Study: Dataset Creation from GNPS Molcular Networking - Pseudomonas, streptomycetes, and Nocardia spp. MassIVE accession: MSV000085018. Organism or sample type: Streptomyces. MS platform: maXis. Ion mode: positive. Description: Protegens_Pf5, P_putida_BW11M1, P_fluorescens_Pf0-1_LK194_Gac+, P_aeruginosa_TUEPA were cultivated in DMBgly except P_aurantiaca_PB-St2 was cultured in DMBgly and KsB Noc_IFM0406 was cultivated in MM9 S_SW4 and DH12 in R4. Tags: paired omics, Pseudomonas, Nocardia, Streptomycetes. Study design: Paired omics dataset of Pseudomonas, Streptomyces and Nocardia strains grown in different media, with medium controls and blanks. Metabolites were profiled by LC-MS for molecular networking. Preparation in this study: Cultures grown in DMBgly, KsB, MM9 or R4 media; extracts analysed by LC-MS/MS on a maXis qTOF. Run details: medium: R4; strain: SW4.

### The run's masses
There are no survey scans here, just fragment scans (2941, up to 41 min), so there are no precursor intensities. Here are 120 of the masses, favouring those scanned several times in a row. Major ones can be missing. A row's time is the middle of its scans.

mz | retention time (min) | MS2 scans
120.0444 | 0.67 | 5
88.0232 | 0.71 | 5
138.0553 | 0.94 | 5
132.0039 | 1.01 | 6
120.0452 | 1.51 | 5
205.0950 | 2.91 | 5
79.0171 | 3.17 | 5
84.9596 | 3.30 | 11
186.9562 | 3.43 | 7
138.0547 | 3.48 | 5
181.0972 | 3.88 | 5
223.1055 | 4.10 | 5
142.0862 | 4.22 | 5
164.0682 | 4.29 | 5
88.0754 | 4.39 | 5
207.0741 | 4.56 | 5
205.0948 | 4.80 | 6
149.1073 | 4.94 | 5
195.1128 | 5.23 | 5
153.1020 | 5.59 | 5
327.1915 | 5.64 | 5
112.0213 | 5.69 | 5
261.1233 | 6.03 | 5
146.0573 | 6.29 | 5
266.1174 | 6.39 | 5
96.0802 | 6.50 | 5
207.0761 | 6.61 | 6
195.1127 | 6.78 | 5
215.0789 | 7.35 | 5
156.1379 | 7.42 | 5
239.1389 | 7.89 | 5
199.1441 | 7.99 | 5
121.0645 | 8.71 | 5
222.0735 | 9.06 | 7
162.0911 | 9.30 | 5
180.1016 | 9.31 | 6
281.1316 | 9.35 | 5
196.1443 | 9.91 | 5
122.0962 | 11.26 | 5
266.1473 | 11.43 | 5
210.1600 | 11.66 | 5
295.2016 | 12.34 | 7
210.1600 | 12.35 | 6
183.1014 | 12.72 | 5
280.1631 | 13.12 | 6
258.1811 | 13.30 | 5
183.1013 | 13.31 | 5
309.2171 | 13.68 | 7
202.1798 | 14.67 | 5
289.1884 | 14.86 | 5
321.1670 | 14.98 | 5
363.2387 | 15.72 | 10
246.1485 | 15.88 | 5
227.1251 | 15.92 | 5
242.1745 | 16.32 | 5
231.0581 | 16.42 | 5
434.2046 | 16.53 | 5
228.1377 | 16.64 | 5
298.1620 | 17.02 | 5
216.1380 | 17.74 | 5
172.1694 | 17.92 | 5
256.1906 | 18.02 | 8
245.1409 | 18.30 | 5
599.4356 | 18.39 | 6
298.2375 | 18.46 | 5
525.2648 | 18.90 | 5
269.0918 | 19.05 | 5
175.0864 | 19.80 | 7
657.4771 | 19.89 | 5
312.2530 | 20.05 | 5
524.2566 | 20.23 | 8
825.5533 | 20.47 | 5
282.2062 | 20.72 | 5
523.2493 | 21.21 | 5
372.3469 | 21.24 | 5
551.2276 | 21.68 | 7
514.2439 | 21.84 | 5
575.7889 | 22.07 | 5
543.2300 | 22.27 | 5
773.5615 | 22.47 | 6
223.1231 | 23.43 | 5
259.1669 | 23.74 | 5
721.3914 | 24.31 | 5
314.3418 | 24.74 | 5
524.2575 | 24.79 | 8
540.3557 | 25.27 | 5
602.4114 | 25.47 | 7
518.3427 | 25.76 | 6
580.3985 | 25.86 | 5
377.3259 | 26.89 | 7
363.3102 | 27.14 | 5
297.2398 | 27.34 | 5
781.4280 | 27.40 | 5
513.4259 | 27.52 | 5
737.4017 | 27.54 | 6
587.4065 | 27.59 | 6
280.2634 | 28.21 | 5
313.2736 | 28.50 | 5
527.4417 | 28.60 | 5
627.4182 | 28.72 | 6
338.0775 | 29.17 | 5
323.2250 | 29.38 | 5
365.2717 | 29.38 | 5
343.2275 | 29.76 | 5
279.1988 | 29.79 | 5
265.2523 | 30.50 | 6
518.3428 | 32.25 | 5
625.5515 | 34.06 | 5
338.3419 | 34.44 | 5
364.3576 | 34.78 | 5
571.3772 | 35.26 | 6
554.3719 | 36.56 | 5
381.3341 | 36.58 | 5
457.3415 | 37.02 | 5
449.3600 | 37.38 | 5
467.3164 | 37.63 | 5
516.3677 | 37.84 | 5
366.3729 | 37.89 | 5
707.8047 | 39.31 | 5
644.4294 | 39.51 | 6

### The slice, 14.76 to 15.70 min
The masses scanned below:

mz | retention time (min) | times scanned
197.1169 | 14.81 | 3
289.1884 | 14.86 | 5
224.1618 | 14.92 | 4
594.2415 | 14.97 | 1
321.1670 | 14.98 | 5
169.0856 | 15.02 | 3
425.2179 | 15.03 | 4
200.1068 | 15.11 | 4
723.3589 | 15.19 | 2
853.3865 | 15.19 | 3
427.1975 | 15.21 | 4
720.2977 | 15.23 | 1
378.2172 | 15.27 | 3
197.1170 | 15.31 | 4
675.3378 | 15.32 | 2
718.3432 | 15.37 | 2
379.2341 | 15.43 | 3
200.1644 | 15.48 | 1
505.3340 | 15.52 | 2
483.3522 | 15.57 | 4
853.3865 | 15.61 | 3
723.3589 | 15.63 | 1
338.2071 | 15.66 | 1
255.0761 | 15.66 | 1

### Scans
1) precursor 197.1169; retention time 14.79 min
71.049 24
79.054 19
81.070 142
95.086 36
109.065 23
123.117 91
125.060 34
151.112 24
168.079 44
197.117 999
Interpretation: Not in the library, but it fragments like Germicidin A/B (CCc1c(O)cc(C(C)C)oc1=O) offset by +14.0157 = +CH2. Likely C11H16O3, observed as [M+H]+. Likely change: one more CH2 (methylated form or homolog). The formula is firmer than the structure.
Annotated peaks:
- 71.049 C4H7O+
- 79.054 C6H7+
- 81.070 C6H9+
- 95.086 C7H11+
- 109.065 C7H9O+ (loss of C4H8O2)
- 123.117 C9H15+ (loss of C2H2O3)
- 125.060 C7H9O2+ (loss of C4H8O)
- 151.112 C10H15O+ (loss of CH2O2)
- 168.079 C9H12O3+•
- 197.117 C11H17O3+ (precursor)

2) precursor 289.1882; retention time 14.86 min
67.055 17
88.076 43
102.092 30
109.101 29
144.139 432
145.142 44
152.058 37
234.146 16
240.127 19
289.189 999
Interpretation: Fragments with one fitting formula: 144.139 C8H18NO+, 109.101 C8H13+, 102.092 C5H12NO+, 88.076 C4H10NO+.

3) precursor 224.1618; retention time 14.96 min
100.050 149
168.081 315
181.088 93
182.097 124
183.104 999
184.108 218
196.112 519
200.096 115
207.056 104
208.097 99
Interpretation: Unknown.

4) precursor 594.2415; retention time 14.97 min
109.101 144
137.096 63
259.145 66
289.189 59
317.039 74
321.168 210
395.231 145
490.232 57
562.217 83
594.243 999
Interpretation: Neutral losses: CH4O to 562.217. Fragments with one fitting formula: 137.096 C9H13O+, 109.101 C8H13+.

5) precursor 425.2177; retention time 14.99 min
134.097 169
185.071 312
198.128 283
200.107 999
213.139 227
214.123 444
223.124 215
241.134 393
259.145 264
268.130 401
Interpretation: Ion C23H29N4O4+, likely [M+H]+ of C23H28N4O4; structure open.
Annotated peaks:
- 134.097 C9H12N+
- 185.071 C11H9N2O+
- 198.128 C14H16N+
- 200.107 C13H14NO+
- 213.139 C14H17N2+
- 214.123 C14H16NO+
- 223.124 C15H15N2+
- 241.134 C15H17N2O+
- 259.145 C15H19N2O2+
- 268.130 C12H18N3O4+

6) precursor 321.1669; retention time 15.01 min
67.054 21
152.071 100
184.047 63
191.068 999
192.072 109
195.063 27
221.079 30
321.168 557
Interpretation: Ion C16H26NaO5+, likely [M+Na]+ of C16H26O5; structure open.
Annotated peaks:
- 191.068 C9H12NaO3+
- 321.168 C16H26NaO5+ (precursor)

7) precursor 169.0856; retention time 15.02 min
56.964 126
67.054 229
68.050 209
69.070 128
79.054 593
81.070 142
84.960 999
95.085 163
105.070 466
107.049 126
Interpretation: Ion C9H13O3+, likely [M+H]+ of C9H12O3; structure open.
Annotated peaks:
- 67.054 C5H7+
- 69.070 C5H9+
- 79.054 C6H7+ (loss of C3H6O3)
- 81.070 C6H9+ (loss of C3H4O3)
- 95.085 C7H11+ (loss of C2H2O3)
- 105.070 C8H9+ (loss of CH2O2 + H2O)
- 107.049 C7H7O+ (loss of C2H6O2)

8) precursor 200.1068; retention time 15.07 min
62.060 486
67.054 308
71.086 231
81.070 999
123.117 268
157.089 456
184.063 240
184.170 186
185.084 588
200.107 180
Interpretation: Composition C13H14NO+; not identified further.
Annotated peaks:
- 62.060 C2H8NO+
- 67.054 C5H7+
- 81.070 C6H9+
- 157.089 C11H11N+•
- 185.084 C12H11NO+•
- 200.107 C13H14NO+ (precursor)

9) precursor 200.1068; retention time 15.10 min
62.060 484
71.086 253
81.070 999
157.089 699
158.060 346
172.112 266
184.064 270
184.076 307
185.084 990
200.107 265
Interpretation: Level 4: C13H14NO+.
Annotated peaks:
- 62.060 C2H8NO+
- 81.070 C6H9+
- 157.089 C11H11N+•
- 158.060 C10H8NO+ (loss of C3H6)
- 172.112 C12H14N+ (loss of CO)
- 184.076 C12H10NO+ (loss of CH4)
- 185.084 C12H11NO+•
- 200.107 C13H14NO+ (precursor)

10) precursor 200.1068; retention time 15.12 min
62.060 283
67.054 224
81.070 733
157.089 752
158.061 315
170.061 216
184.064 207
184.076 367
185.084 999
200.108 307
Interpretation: Formula only (level 4): ion C13H14NO+; adduct uncertain.
Annotated peaks:
- 62.060 C2H8NO+
- 67.054 C5H7+
- 81.070 C6H9+
- 157.089 C11H11N+•
- 158.061 C10H8NO+ (loss of C3H6)
- 170.061 C11H8NO+ (loss of C2H6)
- 184.076 C12H10NO+ (loss of CH4)
- 185.084 C12H11NO+•
- 200.108 C13H14NO+ (precursor)

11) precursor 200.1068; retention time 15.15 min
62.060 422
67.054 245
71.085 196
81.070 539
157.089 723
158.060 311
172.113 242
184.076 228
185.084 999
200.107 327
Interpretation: Composition C13H14NO+; not identified further.
Annotated peaks:
- 62.060 C2H8NO+
- 67.054 C5H7+
- 81.070 C6H9+
- 157.089 C11H11N+•
- 158.060 C10H8NO+ (loss of C3H6)
- 172.113 C12H14N+ (loss of CO)
- 184.076 C12H10NO+ (loss of CH4)
- 185.084 C12H11NO+•
- 200.107 C13H14NO+ (precursor)

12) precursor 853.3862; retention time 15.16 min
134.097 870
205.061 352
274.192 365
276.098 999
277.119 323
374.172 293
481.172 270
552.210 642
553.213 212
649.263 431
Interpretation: [M+H]+ of C44H52N8O10; a weak lead is Pristinamycin IC, CC1N=C(O)C(NC(=O)c2ncccc2O)C(C)OC(=O)C(c2ccccc2)N=C(O)C2CC(=O)CCN2C(=O)C(Cc2ccc(N(C)C)cc2)N(C)C(=O)C2CCCN2C1=O or something close to it. Class: Carboxylic acids and derivatives.
Annotated peaks:
- 134.097 C9H12N+
- 205.061 C10H9N2O3+
- 274.192 C16H24N3O+
- 276.098 C13H14N3O4+
- 277.119 C14H17N2O4+
- 552.210 C27H30N5O8+
- 649.263 C32H37N6O9+
Candidates for C44H52N8O10 [M+H]+, with the chance of each:
- Pristinamycin IC, CC1N=C(O)C(NC(=O)c2ncccc2O)C(C)OC(=O)C(c2ccccc2)N=C(O)C2CC(=O)CCN2C(=O)C(Cc2ccc(N(C)C)cc2)N(C)C(=O)C2CCCN2C1=O, p=0.41
- none of these, p=0.59

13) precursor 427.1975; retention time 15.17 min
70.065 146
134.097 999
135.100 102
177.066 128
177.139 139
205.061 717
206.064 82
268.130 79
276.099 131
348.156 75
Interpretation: Ion C22H27N4O5+, likely [M+H]+ of C22H26N4O5; structure open.
Annotated peaks:
- 70.065 C4H8N+
- 134.097 C9H12N+
- 177.066 C9H9N2O2+
- 177.139 C11H17N2+
- 205.061 C10H9N2O3+
- 268.130 C12H18N3O4+
- 276.099 C13H14N3O4+
- 348.156 C17H22N3O5+ (loss of C5H5N)

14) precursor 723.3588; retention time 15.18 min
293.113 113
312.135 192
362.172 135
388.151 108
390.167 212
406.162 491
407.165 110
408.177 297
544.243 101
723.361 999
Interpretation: No confident match or formula.

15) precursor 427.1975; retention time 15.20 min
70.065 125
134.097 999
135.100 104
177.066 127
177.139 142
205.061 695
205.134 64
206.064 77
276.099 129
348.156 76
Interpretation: Ion C22H27N4O5+, likely [M+H]+ of C22H26N4O5; structure open.
Annotated peaks:
- 70.065 C4H8N+
- 134.097 C9H12N+
- 177.066 C9H9N2O2+
- 177.139 C11H17N2+
- 205.061 C10H9N2O3+
- 205.134 C12H17N2O+
- 276.099 C13H14N3O4+
- 348.156 C17H22N3O5+ (loss of C5H5N)

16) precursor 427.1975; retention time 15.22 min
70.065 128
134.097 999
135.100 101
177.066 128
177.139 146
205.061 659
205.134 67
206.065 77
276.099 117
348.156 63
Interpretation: Ion C22H27N4O5+, likely [M+H]+ of C22H26N4O5; structure open.
Annotated peaks:
- 70.065 C4H8N+
- 134.097 C9H12N+
- 177.066 C9H9N2O2+
- 177.139 C11H17N2+
- 205.061 C10H9N2O3+
- 205.134 C12H17N2O+
- 276.099 C13H14N3O4+
- 348.156 C17H22N3O5+ (loss of C5H5N)

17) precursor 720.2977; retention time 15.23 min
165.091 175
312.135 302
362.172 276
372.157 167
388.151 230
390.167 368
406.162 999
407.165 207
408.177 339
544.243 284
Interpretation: No annotation.

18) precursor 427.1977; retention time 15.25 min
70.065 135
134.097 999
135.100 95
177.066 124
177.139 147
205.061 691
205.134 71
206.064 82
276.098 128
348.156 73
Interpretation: Ion C22H27N4O5+, likely [M+H]+ of C22H26N4O5; structure open.
Annotated peaks:
- 70.065 C4H8N+
- 134.097 C9H12N+
- 177.066 C9H9N2O2+
- 177.139 C11H17N2+
- 205.061 C10H9N2O3+
- 205.134 C12H17N2O+
- 276.098 C13H14N3O4+
- 348.156 C17H22N3O5+ (loss of C5H5N)

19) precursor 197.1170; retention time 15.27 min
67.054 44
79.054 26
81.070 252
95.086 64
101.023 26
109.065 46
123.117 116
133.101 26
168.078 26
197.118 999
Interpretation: Composition C11H17O3+; not identified further. Class: Pyrans.
Annotated peaks:
- 67.054 C5H7+
- 79.054 C6H7+
- 81.070 C6H9+
- 95.086 C7H11+
- 101.023 C4H5O3+ (loss of C7H12)
- 109.065 C7H9O+ (loss of C4H8O2)
- 123.117 C9H15+ (loss of C2H2O3)
- 133.101 C10H13+ (loss of CH2O2 + H2O)
- 168.078 C9H12O3+•
- 197.118 C11H17O3+ (precursor)

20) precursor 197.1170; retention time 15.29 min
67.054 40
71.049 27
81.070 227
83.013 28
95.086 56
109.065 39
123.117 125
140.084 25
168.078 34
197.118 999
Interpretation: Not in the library, but it fragments like Germicidin A/B (CCc1c(O)cc(C(C)C)oc1=O) offset by +14.0157 = +CH2. That gives C11H16O3 ([M+H]+). The formula is firmer than the structure.
Annotated peaks:
- 67.054 C5H7+
- 71.049 C4H7O+
- 81.070 C6H9+
- 83.013 C4H3O2+
- 95.086 C7H11+
- 109.065 C7H9O+ (loss of C4H8O2)
- 123.117 C9H15+ (loss of C2H2O3)
- 168.078 C9H12O3+•
- 197.118 C11H17O3+ (precursor)

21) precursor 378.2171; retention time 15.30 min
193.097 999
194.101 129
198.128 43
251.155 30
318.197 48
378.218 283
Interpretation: Ion C23H28N3O2+, likely [M+H]+ of C23H27N3O2; structure open.
Annotated peaks:
- 193.097 C10H13N2O2+
- 198.128 C14H16N+
- 318.197 C21H24N3+ (loss of C2H4O2)
- 378.218 C23H28N3O2+ (precursor)

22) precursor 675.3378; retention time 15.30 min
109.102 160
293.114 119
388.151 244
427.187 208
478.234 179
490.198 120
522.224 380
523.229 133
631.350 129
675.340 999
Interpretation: Formula candidates: C37H47N4O8+, score 0.11. Neutral losses: CO2 to 631.350. Fragments with one fitting formula: 109.102 C8H13+.

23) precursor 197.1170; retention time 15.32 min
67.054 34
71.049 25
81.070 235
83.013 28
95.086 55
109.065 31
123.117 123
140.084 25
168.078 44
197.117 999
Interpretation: Composition C11H17O3+; not identified further.
Annotated peaks:
- 67.054 C5H7+
- 71.049 C4H7O+
- 81.070 C6H9+
- 83.013 C4H3O2+
- 95.086 C7H11+
- 109.065 C7H9O+ (loss of C4H8O2)
- 123.117 C9H15+ (loss of C2H2O3)
- 168.078 C9H12O3+•
- 197.117 C11H17O3+ (precursor)

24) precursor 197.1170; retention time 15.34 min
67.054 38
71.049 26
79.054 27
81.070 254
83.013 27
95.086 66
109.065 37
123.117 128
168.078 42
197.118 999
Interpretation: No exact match. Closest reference: Germicidin A/B, CCc1c(O)cc(C(C)C)oc1=O ([M+H]+ 183.1016), shifted by +14.0157 (+CH2). That gives C11H16O3 ([M+H]+). The formula is firmer than the structure.
Annotated peaks:
- 67.054 C5H7+
- 71.049 C4H7O+
- 79.054 C6H7+
- 81.070 C6H9+
- 83.013 C4H3O2+
- 95.086 C7H11+
- 109.065 C7H9O+ (loss of C4H8O2)
- 123.117 C9H15+ (loss of C2H2O3)
- 168.078 C9H12O3+•
- 197.118 C11H17O3+ (precursor)

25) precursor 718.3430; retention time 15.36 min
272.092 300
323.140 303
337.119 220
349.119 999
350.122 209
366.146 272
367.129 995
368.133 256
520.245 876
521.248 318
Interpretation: Unknown.

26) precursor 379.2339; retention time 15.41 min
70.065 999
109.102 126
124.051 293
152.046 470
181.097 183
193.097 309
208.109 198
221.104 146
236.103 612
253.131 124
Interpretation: Formula candidates: C19H31N4O4+, score 0.57. Top candidate: [M+H]+ of C19H30N4O4. If C19H31N4O4+: peaks explained: 253.131 C11H17N4O3+, 236.103 C11H14N3O3+, 221.104 C10H13N4O2+, 208.109 C10H14N3O2+, 193.097 C10H13N2O2+, 181.097 C9H13N2O2+, 152.046 C6H6N3O2+, 124.051 C5H6N3O+, 109.102 C8H13+, 70.065 C4H8N+.

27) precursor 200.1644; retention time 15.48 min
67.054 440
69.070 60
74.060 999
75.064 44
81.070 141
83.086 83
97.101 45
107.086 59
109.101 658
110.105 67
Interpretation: Composition C11H22NO2+; not identified further.
Annotated peaks:
- 67.054 C5H7+
- 69.070 C5H9+
- 74.060 C3H8NO+
- 81.070 C6H9+
- 83.086 C6H11+
- 97.101 C7H13+
- 107.086 C8H11+
- 109.101 C8H13+ (loss of C3H9NO2)

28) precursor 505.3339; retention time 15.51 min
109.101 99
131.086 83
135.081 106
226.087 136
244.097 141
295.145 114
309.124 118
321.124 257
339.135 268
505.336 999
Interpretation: Composition C24H50NaO9+; not identified further. This ion alone may not settle the call.

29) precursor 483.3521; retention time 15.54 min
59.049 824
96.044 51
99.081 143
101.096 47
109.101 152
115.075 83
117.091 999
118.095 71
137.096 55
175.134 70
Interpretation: Tentative: PPG (8) (C24H50O9, [M+H]+), CC(O)COC(C)COC(C)COC(C)COC(C)COC(C)COC(C)COC(C)CO, or a close isomer. Compound class: Organic oxygen compounds / Organooxygen compounds.
Annotated peaks:
- 59.049 C3H7O+
- 99.081 C6H11O+
- 101.096 C6H13O+
- 115.075 C6H11O2+
- 117.091 C6H13O2+
- 175.134 C9H19O3+

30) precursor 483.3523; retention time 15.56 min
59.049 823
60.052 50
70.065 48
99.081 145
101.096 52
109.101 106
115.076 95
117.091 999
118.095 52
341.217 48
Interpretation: Formula C24H50O9, ion [M+H]+. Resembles PPG (8) (CC(O)COC(C)COC(C)COC(C)COC(C)COC(C)COC(C)COC(C)CO) but not peak for peak; possibly an isomer. Class: Organic oxygen compounds / Organooxygen compounds.
Annotated peaks:
- 59.049 C3H7O+
- 99.081 C6H11O+
- 101.096 C6H13O+
- 115.076 C6H11O2+
- 117.091 C6H13O2+

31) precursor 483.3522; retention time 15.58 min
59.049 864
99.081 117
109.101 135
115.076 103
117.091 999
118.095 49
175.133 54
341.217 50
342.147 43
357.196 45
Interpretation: Tentative: PPG (8) (C24H50O9, [M+H]+), CC(O)COC(C)COC(C)COC(C)COC(C)COC(C)COC(C)COC(C)CO, or a close isomer.
Annotated peaks:
- 59.049 C3H7O+
- 99.081 C6H11O+
- 115.076 C6H11O2+
- 117.091 C6H13O2+
- 175.133 C9H19O3+

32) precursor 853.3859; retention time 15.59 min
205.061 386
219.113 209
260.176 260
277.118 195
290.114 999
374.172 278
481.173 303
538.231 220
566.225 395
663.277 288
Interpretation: [M+H]+ of C44H52N8O10; a weak lead is efepristin, CCC1NC(=O)C(NC(=O)c2ncccc2O)C(C)OC(=O)C(c2ccccc2)NC(=O)C2CC(=O)CCN2C(=O)C(Cc2ccc(NC)cc2)N(C)C(=O)C2CCCN2C1=O or something close to it. Class: Carboxylic acids and derivatives.
Annotated peaks:
- 205.061 C10H9N2O3+
- 219.113 C12H15N2O2+
- 260.176 C15H22N3O+
- 277.118 C14H17N2O4+
- 290.114 C14H16N3O4+
- 538.231 C27H32N5O7+
- 566.225 C28H32N5O8+
- 663.277 C33H39N6O9+

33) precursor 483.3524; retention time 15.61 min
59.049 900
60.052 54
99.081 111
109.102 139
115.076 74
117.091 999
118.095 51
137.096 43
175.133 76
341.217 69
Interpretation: Formula C24H50O9, ion [M+H]+. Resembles PPG (8) (CC(O)COC(C)COC(C)COC(C)COC(C)COC(C)COC(C)COC(C)CO) but not peak for peak; possibly an isomer. Compound class: Organic oxygen compounds > Organooxygen compounds.
Annotated peaks:
- 59.049 C3H7O+
- 99.081 C6H11O+
- 115.076 C6H11O2+
- 117.091 C6H13O2+
- 175.133 C9H19O3+

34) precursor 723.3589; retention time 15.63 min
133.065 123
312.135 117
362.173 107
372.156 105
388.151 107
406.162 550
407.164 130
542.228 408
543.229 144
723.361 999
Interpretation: Not annotated.

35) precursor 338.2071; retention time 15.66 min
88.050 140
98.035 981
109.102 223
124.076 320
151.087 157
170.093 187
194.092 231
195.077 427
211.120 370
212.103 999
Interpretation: Best ion formula, uncertain: C17H28N3O4+.
Annotated peaks:
- 98.035 C3H4N3O+
- 109.102 C8H13+
- 124.076 C7H10NO+
- 151.087 C8H11N2O+
- 170.093 C7H12N3O2+
- 194.092 C9H12N3O2+
- 195.077 C9H11N2O3+
- 212.103 C9H14N3O3+

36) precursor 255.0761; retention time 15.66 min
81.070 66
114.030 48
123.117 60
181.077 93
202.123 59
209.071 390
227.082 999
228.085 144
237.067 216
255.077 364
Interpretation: Ion C14H11N2O3+, likely [M+H]+ of C14H10N2O3; structure open.
Annotated peaks:
- 181.077 C12H9N2+ (loss of C2H2O3)
- 209.071 C13H9N2O+ (loss of CH2O2)
- 227.082 C13H11N2O2+ (loss of CO)
- 237.067 C14H9N2O2+ (loss of H2O)
- 255.077 C14H11N2O3+ (precursor)
Candidates for C14H10N2O3 [M+H]+, with the chance of each:
- 9H-Pyrido(3,4-b)indole-3-carboxylic acid, 1-acetyl-, CC(=O)c1nc(C(=O)O)cc2c1[nH]c1ccccc12, p=0.18
- none of these, p=0.82

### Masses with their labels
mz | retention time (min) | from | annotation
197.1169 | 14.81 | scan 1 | probably C11H16O3 [M+H]+
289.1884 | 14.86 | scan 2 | unlabelled
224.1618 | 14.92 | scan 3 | unlabelled
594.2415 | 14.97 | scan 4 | unlabelled
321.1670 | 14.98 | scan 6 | probably C16H26O5 [M+Na]+
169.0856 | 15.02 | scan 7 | probably C9H12O3 [M+H]+
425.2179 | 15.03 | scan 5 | probably C23H28N4O4 [M+H]+
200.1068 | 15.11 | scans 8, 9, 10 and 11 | C13H14NO+
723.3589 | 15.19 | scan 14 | unlabelled
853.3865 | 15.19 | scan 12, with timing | tentatively Pristinamycin IC or an isomer, C44H52N8O10 [M+H]+, though it may just be [2M+H]+ of the molecule that gives 427.1975 (C22H26N4O5)
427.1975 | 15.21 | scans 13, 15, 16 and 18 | probably C22H26N4O5 [M+H]+
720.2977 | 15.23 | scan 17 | unlabelled
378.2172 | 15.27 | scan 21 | probably C23H27N3O2 [M+H]+
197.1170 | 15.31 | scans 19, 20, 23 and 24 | probably C11H16O3 [M+H]+
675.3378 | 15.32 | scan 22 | unlabelled
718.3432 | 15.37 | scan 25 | unlabelled
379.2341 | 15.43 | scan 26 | unlabelled
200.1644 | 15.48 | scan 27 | C11H22NO2+
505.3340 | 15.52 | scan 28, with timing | probably [M+Na]+ of the molecule that gives 483.3522 (tentatively PPG (8) or an isomer), usually a lab contaminant
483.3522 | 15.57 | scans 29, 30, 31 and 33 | tentatively PPG (8) or an isomer, C24H50O9 [M+H]+, usually a lab contaminant
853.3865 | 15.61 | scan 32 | tentatively efepristin or an isomer, C44H52N8O10 [M+H]+
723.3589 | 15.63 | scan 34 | unlabelled
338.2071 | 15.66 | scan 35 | tentatively C17H28N3O4+
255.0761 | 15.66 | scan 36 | probably C14H10N2O3 [M+H]+

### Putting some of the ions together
- At 15.57 min, 2 masses probably come from one molecule, tentatively PPG (8) or an isomer (C24H50O9), usually a lab contaminant: 483.3522 [M+H]+ and 505.3340 [M+Na]+.